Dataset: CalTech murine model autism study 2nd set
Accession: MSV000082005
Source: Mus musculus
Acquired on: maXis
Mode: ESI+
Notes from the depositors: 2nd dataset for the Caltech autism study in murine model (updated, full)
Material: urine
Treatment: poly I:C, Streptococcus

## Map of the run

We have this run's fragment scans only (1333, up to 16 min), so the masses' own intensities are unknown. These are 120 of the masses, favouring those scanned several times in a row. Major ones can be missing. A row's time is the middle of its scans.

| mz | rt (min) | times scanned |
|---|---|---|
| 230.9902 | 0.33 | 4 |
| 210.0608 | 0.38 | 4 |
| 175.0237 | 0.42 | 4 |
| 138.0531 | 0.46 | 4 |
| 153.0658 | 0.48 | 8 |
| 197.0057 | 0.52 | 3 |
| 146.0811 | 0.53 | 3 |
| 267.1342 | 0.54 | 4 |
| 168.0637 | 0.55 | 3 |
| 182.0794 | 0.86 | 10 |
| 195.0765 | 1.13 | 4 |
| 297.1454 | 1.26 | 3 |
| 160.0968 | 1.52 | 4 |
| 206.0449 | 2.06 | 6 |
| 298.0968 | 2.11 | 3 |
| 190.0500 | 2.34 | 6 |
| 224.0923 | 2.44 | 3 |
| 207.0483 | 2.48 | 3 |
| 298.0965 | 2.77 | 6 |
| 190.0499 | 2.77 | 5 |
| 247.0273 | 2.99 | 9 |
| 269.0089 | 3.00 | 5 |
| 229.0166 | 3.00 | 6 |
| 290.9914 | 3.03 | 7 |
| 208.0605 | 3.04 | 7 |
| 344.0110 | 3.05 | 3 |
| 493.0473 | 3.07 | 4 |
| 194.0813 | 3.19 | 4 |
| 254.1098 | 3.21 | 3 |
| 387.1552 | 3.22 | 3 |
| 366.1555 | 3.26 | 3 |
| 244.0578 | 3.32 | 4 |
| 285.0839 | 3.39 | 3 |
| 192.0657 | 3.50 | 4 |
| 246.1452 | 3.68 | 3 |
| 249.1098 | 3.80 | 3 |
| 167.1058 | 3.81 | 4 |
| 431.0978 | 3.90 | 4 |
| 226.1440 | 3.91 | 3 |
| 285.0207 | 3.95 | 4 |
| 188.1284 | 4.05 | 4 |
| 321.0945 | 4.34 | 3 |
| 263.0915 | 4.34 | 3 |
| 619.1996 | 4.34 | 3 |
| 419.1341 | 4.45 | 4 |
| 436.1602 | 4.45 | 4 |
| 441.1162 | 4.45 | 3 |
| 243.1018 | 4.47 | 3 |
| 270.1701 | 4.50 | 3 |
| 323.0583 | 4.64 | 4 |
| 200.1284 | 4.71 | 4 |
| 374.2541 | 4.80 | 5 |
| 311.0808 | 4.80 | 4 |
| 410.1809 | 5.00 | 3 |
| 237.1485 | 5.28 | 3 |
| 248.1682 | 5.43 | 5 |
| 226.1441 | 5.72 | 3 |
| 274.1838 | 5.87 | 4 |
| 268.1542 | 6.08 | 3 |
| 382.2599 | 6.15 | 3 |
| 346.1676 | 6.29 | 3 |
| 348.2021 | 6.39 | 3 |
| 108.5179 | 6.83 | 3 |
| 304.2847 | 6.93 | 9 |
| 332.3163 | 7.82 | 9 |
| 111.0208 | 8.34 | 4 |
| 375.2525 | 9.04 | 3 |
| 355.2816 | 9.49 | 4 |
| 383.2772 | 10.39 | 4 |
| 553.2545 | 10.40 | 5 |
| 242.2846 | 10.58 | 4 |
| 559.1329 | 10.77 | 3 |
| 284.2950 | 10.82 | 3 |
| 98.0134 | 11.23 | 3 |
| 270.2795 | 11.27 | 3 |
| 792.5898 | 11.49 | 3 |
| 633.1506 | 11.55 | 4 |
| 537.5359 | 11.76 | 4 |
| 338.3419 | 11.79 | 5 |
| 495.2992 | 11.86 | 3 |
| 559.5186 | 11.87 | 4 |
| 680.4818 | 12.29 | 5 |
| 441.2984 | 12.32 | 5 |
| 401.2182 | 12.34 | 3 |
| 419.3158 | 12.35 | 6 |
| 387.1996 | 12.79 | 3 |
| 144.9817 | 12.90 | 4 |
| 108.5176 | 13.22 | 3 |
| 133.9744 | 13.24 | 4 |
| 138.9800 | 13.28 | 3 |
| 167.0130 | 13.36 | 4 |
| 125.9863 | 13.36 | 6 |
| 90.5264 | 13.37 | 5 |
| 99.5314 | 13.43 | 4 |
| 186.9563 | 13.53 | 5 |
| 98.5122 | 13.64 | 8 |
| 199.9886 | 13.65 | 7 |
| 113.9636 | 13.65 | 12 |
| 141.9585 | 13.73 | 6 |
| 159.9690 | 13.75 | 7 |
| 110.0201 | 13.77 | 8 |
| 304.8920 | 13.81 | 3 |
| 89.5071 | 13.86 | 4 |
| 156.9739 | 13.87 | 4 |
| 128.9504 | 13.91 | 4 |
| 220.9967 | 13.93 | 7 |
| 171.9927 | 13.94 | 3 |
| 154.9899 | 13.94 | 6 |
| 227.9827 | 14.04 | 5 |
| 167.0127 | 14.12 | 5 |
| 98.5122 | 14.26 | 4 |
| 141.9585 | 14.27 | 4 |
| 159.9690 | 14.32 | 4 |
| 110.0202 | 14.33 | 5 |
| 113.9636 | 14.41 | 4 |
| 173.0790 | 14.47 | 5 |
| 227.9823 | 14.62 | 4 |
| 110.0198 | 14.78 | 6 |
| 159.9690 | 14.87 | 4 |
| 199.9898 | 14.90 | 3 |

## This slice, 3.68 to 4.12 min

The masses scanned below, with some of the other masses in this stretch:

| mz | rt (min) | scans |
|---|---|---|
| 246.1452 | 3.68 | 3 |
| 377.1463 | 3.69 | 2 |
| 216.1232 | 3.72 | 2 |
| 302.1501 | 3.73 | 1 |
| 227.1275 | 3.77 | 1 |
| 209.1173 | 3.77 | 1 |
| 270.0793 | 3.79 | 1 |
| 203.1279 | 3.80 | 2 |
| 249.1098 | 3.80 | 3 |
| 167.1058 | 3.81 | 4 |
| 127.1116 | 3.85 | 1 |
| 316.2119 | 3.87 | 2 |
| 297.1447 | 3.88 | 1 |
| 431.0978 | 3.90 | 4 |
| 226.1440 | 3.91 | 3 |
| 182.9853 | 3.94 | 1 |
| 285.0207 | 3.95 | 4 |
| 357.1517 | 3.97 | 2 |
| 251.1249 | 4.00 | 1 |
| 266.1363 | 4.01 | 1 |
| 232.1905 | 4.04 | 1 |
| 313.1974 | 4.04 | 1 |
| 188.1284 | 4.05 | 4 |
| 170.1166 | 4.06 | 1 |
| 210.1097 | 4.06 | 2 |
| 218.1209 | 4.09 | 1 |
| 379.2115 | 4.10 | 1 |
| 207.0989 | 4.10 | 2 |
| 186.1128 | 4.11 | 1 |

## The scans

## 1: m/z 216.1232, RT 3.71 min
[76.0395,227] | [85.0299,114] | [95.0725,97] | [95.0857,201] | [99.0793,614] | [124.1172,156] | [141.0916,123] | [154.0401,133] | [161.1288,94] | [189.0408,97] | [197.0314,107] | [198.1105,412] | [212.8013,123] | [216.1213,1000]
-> Mass differences fit C2H5NO2 to 141.0916.

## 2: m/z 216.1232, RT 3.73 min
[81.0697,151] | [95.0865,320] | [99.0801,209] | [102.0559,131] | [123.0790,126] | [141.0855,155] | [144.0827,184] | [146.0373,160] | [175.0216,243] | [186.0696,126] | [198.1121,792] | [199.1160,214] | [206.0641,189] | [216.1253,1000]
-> Ion formula C10H18NO4+; adduct and structure open.

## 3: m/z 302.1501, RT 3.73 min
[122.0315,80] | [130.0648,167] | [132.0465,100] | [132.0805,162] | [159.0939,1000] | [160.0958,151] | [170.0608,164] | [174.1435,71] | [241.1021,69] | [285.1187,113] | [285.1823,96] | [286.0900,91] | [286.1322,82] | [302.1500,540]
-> Ion formula C16H20N3O3+; adduct and structure open.

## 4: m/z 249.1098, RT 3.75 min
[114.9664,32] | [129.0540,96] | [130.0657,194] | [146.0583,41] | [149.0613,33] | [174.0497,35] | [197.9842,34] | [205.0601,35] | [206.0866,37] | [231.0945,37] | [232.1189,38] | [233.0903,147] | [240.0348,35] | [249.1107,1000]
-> No confident match or formula.

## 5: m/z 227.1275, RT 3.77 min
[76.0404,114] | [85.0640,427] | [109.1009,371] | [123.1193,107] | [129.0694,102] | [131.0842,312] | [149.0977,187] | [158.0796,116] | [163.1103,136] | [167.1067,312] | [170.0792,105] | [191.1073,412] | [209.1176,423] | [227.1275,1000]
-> Ion formula C12H19O4+; adduct and structure open.

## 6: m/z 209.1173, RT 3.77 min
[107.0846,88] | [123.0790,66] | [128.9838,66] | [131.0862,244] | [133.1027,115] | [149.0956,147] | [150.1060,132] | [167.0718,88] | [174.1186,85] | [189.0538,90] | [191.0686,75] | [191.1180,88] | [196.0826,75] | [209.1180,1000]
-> Likely formula C12H16O3 ([M+H]+, ion C12H17O3+).

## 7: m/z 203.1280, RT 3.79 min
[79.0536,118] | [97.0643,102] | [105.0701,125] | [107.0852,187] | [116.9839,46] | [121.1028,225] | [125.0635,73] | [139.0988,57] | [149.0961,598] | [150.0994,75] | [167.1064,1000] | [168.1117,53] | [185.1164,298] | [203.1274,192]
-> Likely formula C10H18O4 ([M+H]+, ion C10H19O4+). Confidence 0.72.
Peak formulas, by exact mass:
  79.0536 = C6H7+
  97.0643 = C6H9O+
  105.0701 = C8H9+
  107.0852 = C8H11+
  149.0961 = C10H13O+
  167.1064 = C10H15O2+
  185.1164 = C10H17O3+
  203.1274 = C10H19O4+ (precursor)

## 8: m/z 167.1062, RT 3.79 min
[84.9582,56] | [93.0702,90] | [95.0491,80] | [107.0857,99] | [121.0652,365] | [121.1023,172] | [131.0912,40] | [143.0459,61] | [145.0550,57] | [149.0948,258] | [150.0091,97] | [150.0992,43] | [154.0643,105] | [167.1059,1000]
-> Likely formula C10H14O2 ([M+H]+, ion C10H15O2+). Confidence 0.90.
Chance of each structure for C10H14O2 [M+H]+:
  Camphorquinone, CC12CCC(C(=O)C1=O)C2(C)C, p=0.28
  cinerolone, CC=CCC1=C(C)C(O)CC1=O, p=0.05
  7-methyl-9-oxatricyclo[5.2.1.01,6]decan-5-one, CC12COC3(CCCC(=O)C13)C2, p=0.04
  other, p=0.63
Peak formulas, by exact mass:
  93.0702 = C7H9+
  95.0491 = C6H7O+
  107.0857 = C8H11+
  121.0652 = C8H9O+
  121.1023 = C9H13+
  167.1059 = C10H15O2+ (precursor)

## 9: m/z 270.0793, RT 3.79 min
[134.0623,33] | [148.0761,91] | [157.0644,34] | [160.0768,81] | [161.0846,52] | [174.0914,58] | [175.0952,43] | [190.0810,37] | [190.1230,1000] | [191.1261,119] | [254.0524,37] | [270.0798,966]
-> Ion formula probably C12H16NO4S+. Confidence 0.65.
Chance of each structure for C12H15NO4S [M+H]+:
  CC1=CC(C)(C)Nc2ccc(OS(=O)(=O)O)cc21 (in silico), p=0.13
  other, p=0.87
Peak formulas, by exact mass:
  148.0761 = C9H10NO+
  160.0768 = C10H10NO+
  174.0914 = C11H12NO+
  190.1230 = C12H16NO+
  270.0798 = C12H16NO4S+ (precursor)

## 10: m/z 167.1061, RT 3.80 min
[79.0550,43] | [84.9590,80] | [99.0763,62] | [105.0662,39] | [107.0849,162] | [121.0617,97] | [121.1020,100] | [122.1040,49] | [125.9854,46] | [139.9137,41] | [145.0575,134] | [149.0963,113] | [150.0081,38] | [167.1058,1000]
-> Likely formula C10H14O2 ([M+H]+, ion C10H15O2+).

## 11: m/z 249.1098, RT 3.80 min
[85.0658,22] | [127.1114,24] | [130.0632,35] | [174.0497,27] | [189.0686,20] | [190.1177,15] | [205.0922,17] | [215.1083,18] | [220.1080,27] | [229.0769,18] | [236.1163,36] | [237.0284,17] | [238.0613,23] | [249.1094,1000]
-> Not annotated.

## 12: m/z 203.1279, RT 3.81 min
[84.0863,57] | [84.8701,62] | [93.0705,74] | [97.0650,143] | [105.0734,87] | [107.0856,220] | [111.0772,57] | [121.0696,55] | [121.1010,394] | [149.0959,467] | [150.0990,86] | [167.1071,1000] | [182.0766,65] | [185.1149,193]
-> Ion formula C10H19O4+; adduct and structure open. This scan alone may not settle the call. Confidence 0.94.
Peak formulas, by exact mass:
  93.0705 = C7H9+
  97.0650 = C6H9O+
  107.0856 = C8H11+
  121.1010 = C9H13+
  149.0959 = C10H13O+
  167.1071 = C10H15O2+

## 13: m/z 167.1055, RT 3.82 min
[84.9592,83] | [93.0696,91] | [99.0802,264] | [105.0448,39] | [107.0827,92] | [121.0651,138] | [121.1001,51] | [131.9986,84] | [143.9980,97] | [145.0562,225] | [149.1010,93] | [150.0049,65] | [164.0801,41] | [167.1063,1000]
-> Ion formula C10H15O2+; adduct and structure open. This scan alone may not settle the call.

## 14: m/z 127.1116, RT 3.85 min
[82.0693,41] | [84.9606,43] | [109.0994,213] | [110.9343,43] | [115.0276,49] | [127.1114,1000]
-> Likely formula C8H14O ([M+H]+, ion C8H15O+).

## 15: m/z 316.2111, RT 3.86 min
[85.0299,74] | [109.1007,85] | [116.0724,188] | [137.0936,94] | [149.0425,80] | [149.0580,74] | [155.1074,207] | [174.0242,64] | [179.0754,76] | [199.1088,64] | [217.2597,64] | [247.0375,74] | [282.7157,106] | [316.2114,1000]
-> Ion formula probably C16H30NO5+. This scan alone may not settle the call.

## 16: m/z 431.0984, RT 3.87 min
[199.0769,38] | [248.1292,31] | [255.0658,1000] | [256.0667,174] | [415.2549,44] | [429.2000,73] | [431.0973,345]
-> Likely formula C21H18O10 ([M+H]+, ion C21H19O10+). This scan alone may not settle the call. Confidence 0.84.
Chance of each structure for C21H18O10 [M+H]+:
  daidzein-7-o-glucuronide, O=C(O)C1OC(Oc2ccc3c(=O)c(-c4ccc(O)cc4)coc3c2)C(O)C(O)C1O, p=0.37
  Daidzein 4'-O-glucuronide, O=C(O)C1OC(Oc2ccc(-c3coc4cc(O)ccc4c3=O)cc2)C(O)C(O)C1O, p=0.04
  other, p=0.59
Peak formulas, by exact mass:
  255.0658 = C15H11O4+
  431.0973 = C21H19O10+ (precursor)

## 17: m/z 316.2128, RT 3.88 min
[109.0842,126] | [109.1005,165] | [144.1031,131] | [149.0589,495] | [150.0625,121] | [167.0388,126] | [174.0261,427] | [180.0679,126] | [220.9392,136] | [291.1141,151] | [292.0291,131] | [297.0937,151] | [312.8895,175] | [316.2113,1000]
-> Ion formula probably C16H30NO5+. This scan alone may not settle the call. Some main peaks are unassigned, so the spectrum may be mixed.

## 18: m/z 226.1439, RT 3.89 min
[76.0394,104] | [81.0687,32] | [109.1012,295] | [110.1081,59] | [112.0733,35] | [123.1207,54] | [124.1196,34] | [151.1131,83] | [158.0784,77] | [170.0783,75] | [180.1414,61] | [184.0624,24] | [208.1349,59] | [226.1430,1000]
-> Likely formula C12H19NO3 ([M+H]+, ion C12H20NO3+). Confidence 0.78.
Peak formulas, by exact mass:
  76.0394 = C2H6NO2+
  109.1012 = C8H13+
  151.1131 = C10H15O+
  208.1349 = C12H18NO2+
  226.1430 = C12H20NO3+ (precursor)

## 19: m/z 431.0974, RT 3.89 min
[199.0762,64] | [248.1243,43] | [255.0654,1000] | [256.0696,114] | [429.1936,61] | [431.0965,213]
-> Likely formula C21H18O10 ([M+H]+, ion C21H19O10+). Confidence 0.84. Likely class: Isoflavonoids.
Chance of each structure for C21H18O10 [M+H]+:
  daidzein-7-o-glucuronide, O=C(O)C1OC(Oc2ccc3c(=O)c(-c4ccc(O)cc4)coc3c2)C(O)C(O)C1O, p=0.49
  Daidzein 4'-O-glucuronide, O=C(O)C1OC(Oc2ccc(-c3coc4cc(O)ccc4c3=O)cc2)C(O)C(O)C1O, p=0.06
  other, p=0.45
Peak formulas, by exact mass:
  199.0762 = C13H11O2+
  255.0654 = C15H11O4+
  431.0965 = C21H19O10+ (precursor)

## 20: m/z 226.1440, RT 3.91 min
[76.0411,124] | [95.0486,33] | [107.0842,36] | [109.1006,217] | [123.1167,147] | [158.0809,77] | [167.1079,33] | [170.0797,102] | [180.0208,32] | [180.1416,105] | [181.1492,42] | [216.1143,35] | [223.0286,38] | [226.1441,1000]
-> Likely formula C12H19NO3 ([M+H]+, ion C12H20NO3+).

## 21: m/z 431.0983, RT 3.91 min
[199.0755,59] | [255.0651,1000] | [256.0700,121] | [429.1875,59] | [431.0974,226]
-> Likely formula C21H18O10 ([M+H]+, ion C21H19O10+). Confidence 0.83.
Chance of each structure for C21H18O10 [M+H]+:
  daidzein-7-o-glucuronide, O=C(O)C1OC(Oc2ccc3c(=O)c(-c4ccc(O)cc4)coc3c2)C(O)C(O)C1O, p=0.49
  Daidzein 4'-O-glucuronide, O=C(O)C1OC(Oc2ccc(-c3coc4cc(O)ccc4c3=O)cc2)C(O)C(O)C1O, p=0.06
  other, p=0.45
Peak formulas, by exact mass:
  199.0755 = C13H11O2+
  255.0651 = C15H11O4+
  431.0974 = C21H19O10+ (precursor)

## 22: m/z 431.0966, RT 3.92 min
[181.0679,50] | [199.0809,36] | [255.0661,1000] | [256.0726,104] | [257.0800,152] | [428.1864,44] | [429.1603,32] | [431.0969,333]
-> Likely formula C21H18O10 ([M+H]+, ion C21H19O10+). Confidence 0.79. Likely class: Isoflavonoids.
Chance of each structure for C21H18O10 [M+H]+:
  daidzein-7-o-glucuronide, O=C(O)C1OC(Oc2ccc3c(=O)c(-c4ccc(O)cc4)coc3c2)C(O)C(O)C1O, p=0.49
  Daidzein 4'-O-glucuronide, O=C(O)C1OC(Oc2ccc(-c3coc4cc(O)ccc4c3=O)cc2)C(O)C(O)C1O, p=0.06
  other, p=0.45
Peak formulas, by exact mass:
  255.0661 = C15H11O4+
  256.0726 = C15H12O4+•
  257.0800 = C15H13O4+
  431.0969 = C21H19O10+ (precursor)

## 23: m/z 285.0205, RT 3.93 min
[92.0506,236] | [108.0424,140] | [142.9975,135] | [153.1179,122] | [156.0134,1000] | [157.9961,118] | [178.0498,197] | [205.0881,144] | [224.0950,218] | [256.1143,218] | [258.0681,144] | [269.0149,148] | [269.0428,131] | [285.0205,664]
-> Ion formula probably C10H10ClN4O2S+.

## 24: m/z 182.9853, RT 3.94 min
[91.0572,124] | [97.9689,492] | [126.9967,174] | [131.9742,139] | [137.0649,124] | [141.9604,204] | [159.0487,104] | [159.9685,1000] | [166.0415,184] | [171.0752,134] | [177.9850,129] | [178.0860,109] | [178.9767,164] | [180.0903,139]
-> Likely inorganic or metal-containing ion. This scan alone may not settle the call. Confidence 0.78.

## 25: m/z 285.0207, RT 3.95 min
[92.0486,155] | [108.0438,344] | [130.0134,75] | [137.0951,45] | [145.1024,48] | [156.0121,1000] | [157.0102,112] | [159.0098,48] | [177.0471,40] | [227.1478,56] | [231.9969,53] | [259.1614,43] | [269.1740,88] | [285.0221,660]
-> Tentatively Sulfachloropyridazine, Nc1ccc(S(=O)(=O)Nc2ccc(Cl)nn2)cc1 (C10H9ClN4O2S, [M+H]+). This scan alone may not settle the call. Confidence 0.52.
Chance of each structure for C10H9ClN4O2S [M+H]+:
  Sulfachloropyridazine, Nc1ccc(S(=O)(=O)Nc2ccc(Cl)nn2)cc1, p=0.52
  Sulfaclozine, Nc1ccc(S(=O)(=O)Nc2cncc(Cl)n2)cc1, p=0.34
  sulfachlorpyrazine, Nc1ccc(S(=O)(=O)Nc2cnc(Cl)cn2)cc1, p=0.03
  other, p=0.11
Peak formulas, by exact mass:
  92.0486 = C6H6N+
  108.0438 = C6H6NO+
  156.0121 = C6H6NO2S+
  285.0221 = C10H10ClN4O2S+ (precursor)

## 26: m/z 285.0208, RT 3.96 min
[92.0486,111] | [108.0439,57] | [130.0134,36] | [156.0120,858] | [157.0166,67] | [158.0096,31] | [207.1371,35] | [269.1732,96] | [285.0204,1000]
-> Tentatively Sulfachloropyridazine, Nc1ccc(S(=O)(=O)Nc2ccc(Cl)nn2)cc1 (C10H9ClN4O2S, [M+H]+). Confidence 0.53. Likely class: Benzene and substituted derivatives. This scan alone may not settle the call.
Chance of each structure for C10H9ClN4O2S [M+H]+:
  Sulfachloropyridazine, Nc1ccc(S(=O)(=O)Nc2ccc(Cl)nn2)cc1, p=0.53
  Sulfaclozine, Nc1ccc(S(=O)(=O)Nc2cncc(Cl)n2)cc1, p=0.34
  other, p=0.13
Peak formulas, by exact mass:
  92.0486 = C6H6N+
  108.0439 = C6H6NO+
  156.0120 = C6H6NO2S+
  285.0204 = C10H10ClN4O2S+ (precursor)

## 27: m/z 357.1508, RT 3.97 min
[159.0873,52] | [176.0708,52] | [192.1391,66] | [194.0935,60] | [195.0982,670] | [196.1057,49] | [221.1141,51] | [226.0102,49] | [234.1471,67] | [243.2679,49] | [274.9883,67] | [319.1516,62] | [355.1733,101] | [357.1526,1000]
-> Mass differences fit C6H10O5 to 195.0982.

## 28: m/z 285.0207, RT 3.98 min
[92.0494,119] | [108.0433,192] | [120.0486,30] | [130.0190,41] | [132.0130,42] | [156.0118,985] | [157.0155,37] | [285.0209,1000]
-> [M+H]+ of C10H9ClN4O2S: Sulfachloropyridazine, Nc1ccc(S(=O)(=O)Nc2ccc(Cl)nn2)cc1, or an isomer much like it. Confidence 0.92. Likely class: Benzene and substituted derivatives.
Chance of each structure for C10H9ClN4O2S [M+H]+:
  Sulfachloropyridazine, Nc1ccc(S(=O)(=O)Nc2ccc(Cl)nn2)cc1, p=0.44
  Sulfaclozine, Nc1ccc(S(=O)(=O)Nc2cncc(Cl)n2)cc1, p=0.04
  other, p=0.52
Peak formulas, by exact mass:
  92.0494 = C6H6N+
  108.0433 = C4H4N4+•
  156.0118 = C6H6NO2S+
  285.0209 = C10H10ClN4O2S+ (precursor)

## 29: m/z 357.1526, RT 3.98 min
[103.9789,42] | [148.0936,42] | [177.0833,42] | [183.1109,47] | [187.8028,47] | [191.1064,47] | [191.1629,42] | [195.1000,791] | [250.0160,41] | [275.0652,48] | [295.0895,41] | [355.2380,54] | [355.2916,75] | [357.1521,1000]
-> Ion formula probably C15H26NaO8+. Confidence 0.54.
Peak formulas, by exact mass:
  191.1064 = C12H15O2+
  195.1000 = C9H16NaO3+
  357.1521 = C15H26NaO8+ (precursor)

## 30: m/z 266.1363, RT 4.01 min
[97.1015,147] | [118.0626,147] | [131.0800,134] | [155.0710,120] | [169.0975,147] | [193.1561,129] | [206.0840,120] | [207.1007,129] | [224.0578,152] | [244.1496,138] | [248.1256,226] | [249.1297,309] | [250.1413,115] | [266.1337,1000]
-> Mass differences fit H2O to 248.1256.

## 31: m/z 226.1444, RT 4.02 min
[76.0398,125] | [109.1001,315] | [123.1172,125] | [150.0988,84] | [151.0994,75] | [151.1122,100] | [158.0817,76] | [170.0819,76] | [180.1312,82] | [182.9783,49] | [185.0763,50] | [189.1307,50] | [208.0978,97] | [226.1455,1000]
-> Ion formula probably C12H20NO3+.

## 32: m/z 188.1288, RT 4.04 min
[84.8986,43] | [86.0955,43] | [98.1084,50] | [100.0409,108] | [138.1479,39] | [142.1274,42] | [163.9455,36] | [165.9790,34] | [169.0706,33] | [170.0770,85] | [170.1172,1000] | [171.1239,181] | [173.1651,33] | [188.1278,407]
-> Likely formula C9H17NO3 ([M+H]+, ion C9H18NO3+). This scan alone may not settle the call. Confidence 0.90.
Peak formulas, by exact mass:
  86.0955 = C5H12N+
  170.1172 = C9H16NO2+
  188.1278 = C9H18NO3+ (precursor)

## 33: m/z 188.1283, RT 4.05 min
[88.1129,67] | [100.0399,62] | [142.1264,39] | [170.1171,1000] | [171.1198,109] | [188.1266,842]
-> Candidate ion formulas, none certain: C9H18NO3+, score 0.90. The first would be C9H17NO3 as [M+H]+. If C9H18NO3+: assigned product ions: 170.1171 C9H16NO2+, 100.0399 C4H6NO2+, 88.1129 C5H14N+. Mass differences fit H2O to 170.1171.

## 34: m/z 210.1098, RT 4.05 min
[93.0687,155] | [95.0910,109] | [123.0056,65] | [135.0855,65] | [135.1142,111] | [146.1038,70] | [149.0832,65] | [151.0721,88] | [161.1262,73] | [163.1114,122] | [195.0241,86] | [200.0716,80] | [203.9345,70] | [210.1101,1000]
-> Elutes with scan 32, and together they fit one molecule, C9H17NO3, as [M+H]+ there and [M+Na]+ here. So this ion is probably C9H17NNaO3+.

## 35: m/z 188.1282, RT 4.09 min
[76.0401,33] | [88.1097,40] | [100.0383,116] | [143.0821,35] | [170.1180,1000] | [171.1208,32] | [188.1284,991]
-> Likely formula C9H17NO3 ([M+H]+, ion C9H18NO3+). This scan alone may not settle the call. Confidence 0.89.
Peak formulas, by exact mass:
  100.0383 = C4H6NO2+
  170.1180 = C9H16NO2+
  188.1284 = C9H18NO3+ (precursor)

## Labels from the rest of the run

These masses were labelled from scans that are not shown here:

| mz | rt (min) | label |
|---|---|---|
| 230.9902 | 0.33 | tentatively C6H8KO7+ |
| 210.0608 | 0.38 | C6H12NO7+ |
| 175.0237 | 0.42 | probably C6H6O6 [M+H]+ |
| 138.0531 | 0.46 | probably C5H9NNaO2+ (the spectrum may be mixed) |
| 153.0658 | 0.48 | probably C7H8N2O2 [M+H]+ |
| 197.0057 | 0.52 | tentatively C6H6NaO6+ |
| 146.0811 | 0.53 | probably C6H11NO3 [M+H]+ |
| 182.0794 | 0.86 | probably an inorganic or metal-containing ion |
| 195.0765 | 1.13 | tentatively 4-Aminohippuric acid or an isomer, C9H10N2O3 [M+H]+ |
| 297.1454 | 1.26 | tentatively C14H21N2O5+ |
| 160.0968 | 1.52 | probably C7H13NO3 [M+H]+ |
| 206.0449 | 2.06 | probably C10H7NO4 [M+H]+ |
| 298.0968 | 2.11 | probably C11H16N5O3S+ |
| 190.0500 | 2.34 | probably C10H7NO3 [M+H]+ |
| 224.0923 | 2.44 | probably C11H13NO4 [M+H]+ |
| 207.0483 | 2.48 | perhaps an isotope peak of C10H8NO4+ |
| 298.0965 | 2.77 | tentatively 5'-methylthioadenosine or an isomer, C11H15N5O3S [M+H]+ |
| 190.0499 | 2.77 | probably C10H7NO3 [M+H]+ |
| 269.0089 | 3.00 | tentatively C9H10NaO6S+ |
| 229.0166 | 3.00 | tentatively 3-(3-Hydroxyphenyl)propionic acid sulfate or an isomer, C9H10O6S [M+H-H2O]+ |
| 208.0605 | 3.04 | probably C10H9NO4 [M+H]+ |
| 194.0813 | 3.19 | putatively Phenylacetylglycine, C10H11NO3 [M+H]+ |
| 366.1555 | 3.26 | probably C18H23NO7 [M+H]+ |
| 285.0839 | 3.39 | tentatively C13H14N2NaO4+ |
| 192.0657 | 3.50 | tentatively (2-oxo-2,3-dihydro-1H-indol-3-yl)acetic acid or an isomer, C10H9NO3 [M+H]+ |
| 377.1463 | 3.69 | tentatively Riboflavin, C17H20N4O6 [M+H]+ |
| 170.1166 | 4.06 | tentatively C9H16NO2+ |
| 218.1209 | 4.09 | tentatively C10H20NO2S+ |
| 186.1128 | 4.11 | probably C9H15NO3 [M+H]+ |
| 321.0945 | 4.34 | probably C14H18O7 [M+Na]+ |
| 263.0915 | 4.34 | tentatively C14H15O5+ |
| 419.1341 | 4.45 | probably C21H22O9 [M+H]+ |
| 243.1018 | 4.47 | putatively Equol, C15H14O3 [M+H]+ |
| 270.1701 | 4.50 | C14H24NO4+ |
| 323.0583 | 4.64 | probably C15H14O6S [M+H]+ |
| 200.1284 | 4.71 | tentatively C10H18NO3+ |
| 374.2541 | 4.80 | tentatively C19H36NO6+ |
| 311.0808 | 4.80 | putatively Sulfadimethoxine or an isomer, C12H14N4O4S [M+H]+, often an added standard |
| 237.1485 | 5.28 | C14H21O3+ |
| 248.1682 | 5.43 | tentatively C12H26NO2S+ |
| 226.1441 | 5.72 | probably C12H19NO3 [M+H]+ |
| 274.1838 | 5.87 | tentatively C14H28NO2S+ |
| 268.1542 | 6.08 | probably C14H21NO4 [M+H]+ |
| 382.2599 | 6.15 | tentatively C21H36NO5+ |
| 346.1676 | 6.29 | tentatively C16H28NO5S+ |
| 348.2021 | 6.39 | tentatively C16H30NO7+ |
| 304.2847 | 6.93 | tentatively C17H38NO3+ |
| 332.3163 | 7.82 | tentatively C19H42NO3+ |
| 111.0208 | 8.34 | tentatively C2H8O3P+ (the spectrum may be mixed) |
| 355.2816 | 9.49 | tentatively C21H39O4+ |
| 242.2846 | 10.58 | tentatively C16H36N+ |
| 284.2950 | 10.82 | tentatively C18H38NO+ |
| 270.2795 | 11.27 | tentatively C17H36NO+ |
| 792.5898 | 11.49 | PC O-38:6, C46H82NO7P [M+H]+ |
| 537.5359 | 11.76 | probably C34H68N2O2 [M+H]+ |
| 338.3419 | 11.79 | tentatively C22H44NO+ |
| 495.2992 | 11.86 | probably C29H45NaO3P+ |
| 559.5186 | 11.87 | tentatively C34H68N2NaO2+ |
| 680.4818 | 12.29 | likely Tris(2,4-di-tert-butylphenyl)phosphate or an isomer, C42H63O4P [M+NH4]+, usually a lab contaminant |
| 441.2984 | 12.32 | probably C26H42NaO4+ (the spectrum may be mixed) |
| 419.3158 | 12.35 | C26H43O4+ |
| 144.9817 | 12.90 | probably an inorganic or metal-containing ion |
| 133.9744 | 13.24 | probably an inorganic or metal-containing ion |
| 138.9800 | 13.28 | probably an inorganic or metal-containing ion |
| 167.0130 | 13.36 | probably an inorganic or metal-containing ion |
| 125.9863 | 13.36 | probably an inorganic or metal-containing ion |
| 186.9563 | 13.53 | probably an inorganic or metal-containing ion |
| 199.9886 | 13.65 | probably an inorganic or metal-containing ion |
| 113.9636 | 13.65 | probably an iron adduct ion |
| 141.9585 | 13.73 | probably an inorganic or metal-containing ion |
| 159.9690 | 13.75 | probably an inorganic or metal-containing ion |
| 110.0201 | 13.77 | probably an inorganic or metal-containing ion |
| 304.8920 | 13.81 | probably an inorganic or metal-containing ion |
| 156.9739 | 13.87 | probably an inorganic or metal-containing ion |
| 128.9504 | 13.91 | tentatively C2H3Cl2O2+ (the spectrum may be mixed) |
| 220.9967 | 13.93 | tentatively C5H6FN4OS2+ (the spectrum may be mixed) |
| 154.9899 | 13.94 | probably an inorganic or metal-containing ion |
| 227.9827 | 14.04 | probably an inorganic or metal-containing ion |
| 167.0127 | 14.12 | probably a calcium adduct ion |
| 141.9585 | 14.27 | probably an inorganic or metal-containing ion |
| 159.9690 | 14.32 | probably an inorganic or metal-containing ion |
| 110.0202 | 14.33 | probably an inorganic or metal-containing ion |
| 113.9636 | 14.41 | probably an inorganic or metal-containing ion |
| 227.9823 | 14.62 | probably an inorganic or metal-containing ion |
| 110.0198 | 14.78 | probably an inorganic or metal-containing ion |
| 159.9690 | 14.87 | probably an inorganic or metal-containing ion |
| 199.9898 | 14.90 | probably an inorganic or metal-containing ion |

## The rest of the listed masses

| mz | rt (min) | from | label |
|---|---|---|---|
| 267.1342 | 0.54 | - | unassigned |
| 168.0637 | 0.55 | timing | probably [M+Na]+ of the molecule that gives 146.0811 (C6H11NO3) |
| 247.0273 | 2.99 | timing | probably [M+H]+ of the molecule that gives 229.0166 (tentatively 3-(3-Hydroxyphenyl)propionic acid sulfate or an isomer) |
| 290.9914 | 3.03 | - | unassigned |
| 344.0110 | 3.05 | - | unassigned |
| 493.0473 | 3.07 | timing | probably [2M+H]+ of the molecule that gives 229.0166 (tentatively 3-(3-Hydroxyphenyl)propionic acid sulfate or an isomer) |
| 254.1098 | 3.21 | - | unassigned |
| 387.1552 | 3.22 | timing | probably [2M+H]+ of the molecule that gives 194.0813 (putatively Phenylacetylglycine) |
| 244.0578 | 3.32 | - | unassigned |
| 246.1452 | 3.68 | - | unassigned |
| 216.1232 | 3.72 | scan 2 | probably C10H18NO4+ |
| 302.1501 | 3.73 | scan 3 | probably C16H20N3O3+ |
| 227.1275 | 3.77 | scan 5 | probably C12H19O4+ |
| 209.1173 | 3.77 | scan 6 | probably C12H16O3 [M+H]+ |
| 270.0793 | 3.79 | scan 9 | tentatively C12H16NO4S+ |
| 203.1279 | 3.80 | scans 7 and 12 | probably C10H18O4 [M+H]+ |
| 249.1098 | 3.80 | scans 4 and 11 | unassigned |
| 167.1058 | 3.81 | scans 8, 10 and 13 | probably C10H14O2 [M+H]+ |
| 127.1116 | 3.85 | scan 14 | probably C8H14O [M+H]+ |
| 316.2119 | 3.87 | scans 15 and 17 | tentatively C16H30NO5+ |
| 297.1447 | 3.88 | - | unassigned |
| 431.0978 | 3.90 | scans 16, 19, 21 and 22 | probably C21H18O10 [M+H]+ |
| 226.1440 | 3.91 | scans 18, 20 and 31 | probably C12H19NO3 [M+H]+ |
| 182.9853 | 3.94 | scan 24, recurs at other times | probably an inorganic or metal-containing ion (perhaps background, or a peak's tail) |
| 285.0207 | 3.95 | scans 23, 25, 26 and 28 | Sulfachloropyridazine or an isomer, C10H9ClN4O2S [M+H]+, often an added standard |
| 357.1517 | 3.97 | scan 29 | tentatively C15H26NaO8+ |
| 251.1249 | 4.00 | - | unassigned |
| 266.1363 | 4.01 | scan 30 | unassigned |
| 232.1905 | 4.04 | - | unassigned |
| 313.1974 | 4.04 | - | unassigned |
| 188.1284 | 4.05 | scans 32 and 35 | probably C9H17NO3 [M+H]+ |
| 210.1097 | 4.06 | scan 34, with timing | probably [M+Na]+ of the molecule that gives 188.1284 (C9H17NO3) |
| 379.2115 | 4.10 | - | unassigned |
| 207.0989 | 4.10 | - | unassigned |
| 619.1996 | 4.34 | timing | probably [2M+Na]+ of the molecule that gives 321.0945 (C14H18O7) |
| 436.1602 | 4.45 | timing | probably [M+NH4]+ of the molecule that gives 419.1341 (C21H22O9) |
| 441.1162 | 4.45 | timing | probably [M+Na]+ of the molecule that gives 419.1341 (C21H22O9) |
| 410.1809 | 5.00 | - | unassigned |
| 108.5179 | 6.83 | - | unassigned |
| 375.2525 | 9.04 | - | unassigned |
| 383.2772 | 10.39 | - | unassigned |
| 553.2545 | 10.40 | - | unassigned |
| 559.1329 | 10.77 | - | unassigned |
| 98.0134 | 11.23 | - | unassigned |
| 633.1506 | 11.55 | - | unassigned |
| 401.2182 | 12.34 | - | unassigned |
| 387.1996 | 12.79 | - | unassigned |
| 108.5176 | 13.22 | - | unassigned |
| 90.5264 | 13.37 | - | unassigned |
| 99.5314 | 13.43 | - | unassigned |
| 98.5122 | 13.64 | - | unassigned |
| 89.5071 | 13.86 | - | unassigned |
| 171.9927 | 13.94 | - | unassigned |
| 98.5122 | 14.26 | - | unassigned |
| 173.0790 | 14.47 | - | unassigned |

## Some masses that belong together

- At 0.53 min, 2 masses probably come from one molecule, C6H11NO3: 146.0811 [M+H]+ and 168.0637 [M+Na]+.
- At 3.00 min, 3 masses probably come from one molecule, tentatively 3-(3-Hydroxyphenyl)propionic acid sulfate or an isomer (C9H10O6S): 229.0166 [M+H-H2O]+, 247.0273 [M+H]+ and 493.0473 [2M+H]+.
- At 3.19 min, 2 masses probably come from one molecule, putatively Phenylacetylglycine (C10H11NO3): 194.0813 [M+H]+ and 387.1552 [2M+H]+.
- At 4.05 min, 2 masses probably come from one molecule, C9H17NO3: 188.1284 [M+H]+ and 210.1097 [M+Na]+.
- At 4.34 min, 2 masses probably come from one molecule, C14H18O7: 321.0945 [M+Na]+ and 619.1996 [2M+Na]+.
- At 4.45 min, 3 masses probably come from one molecule, C21H22O9: 419.1341 [M+H]+, 441.1162 [M+Na]+ and 436.1602 [M+NH4]+.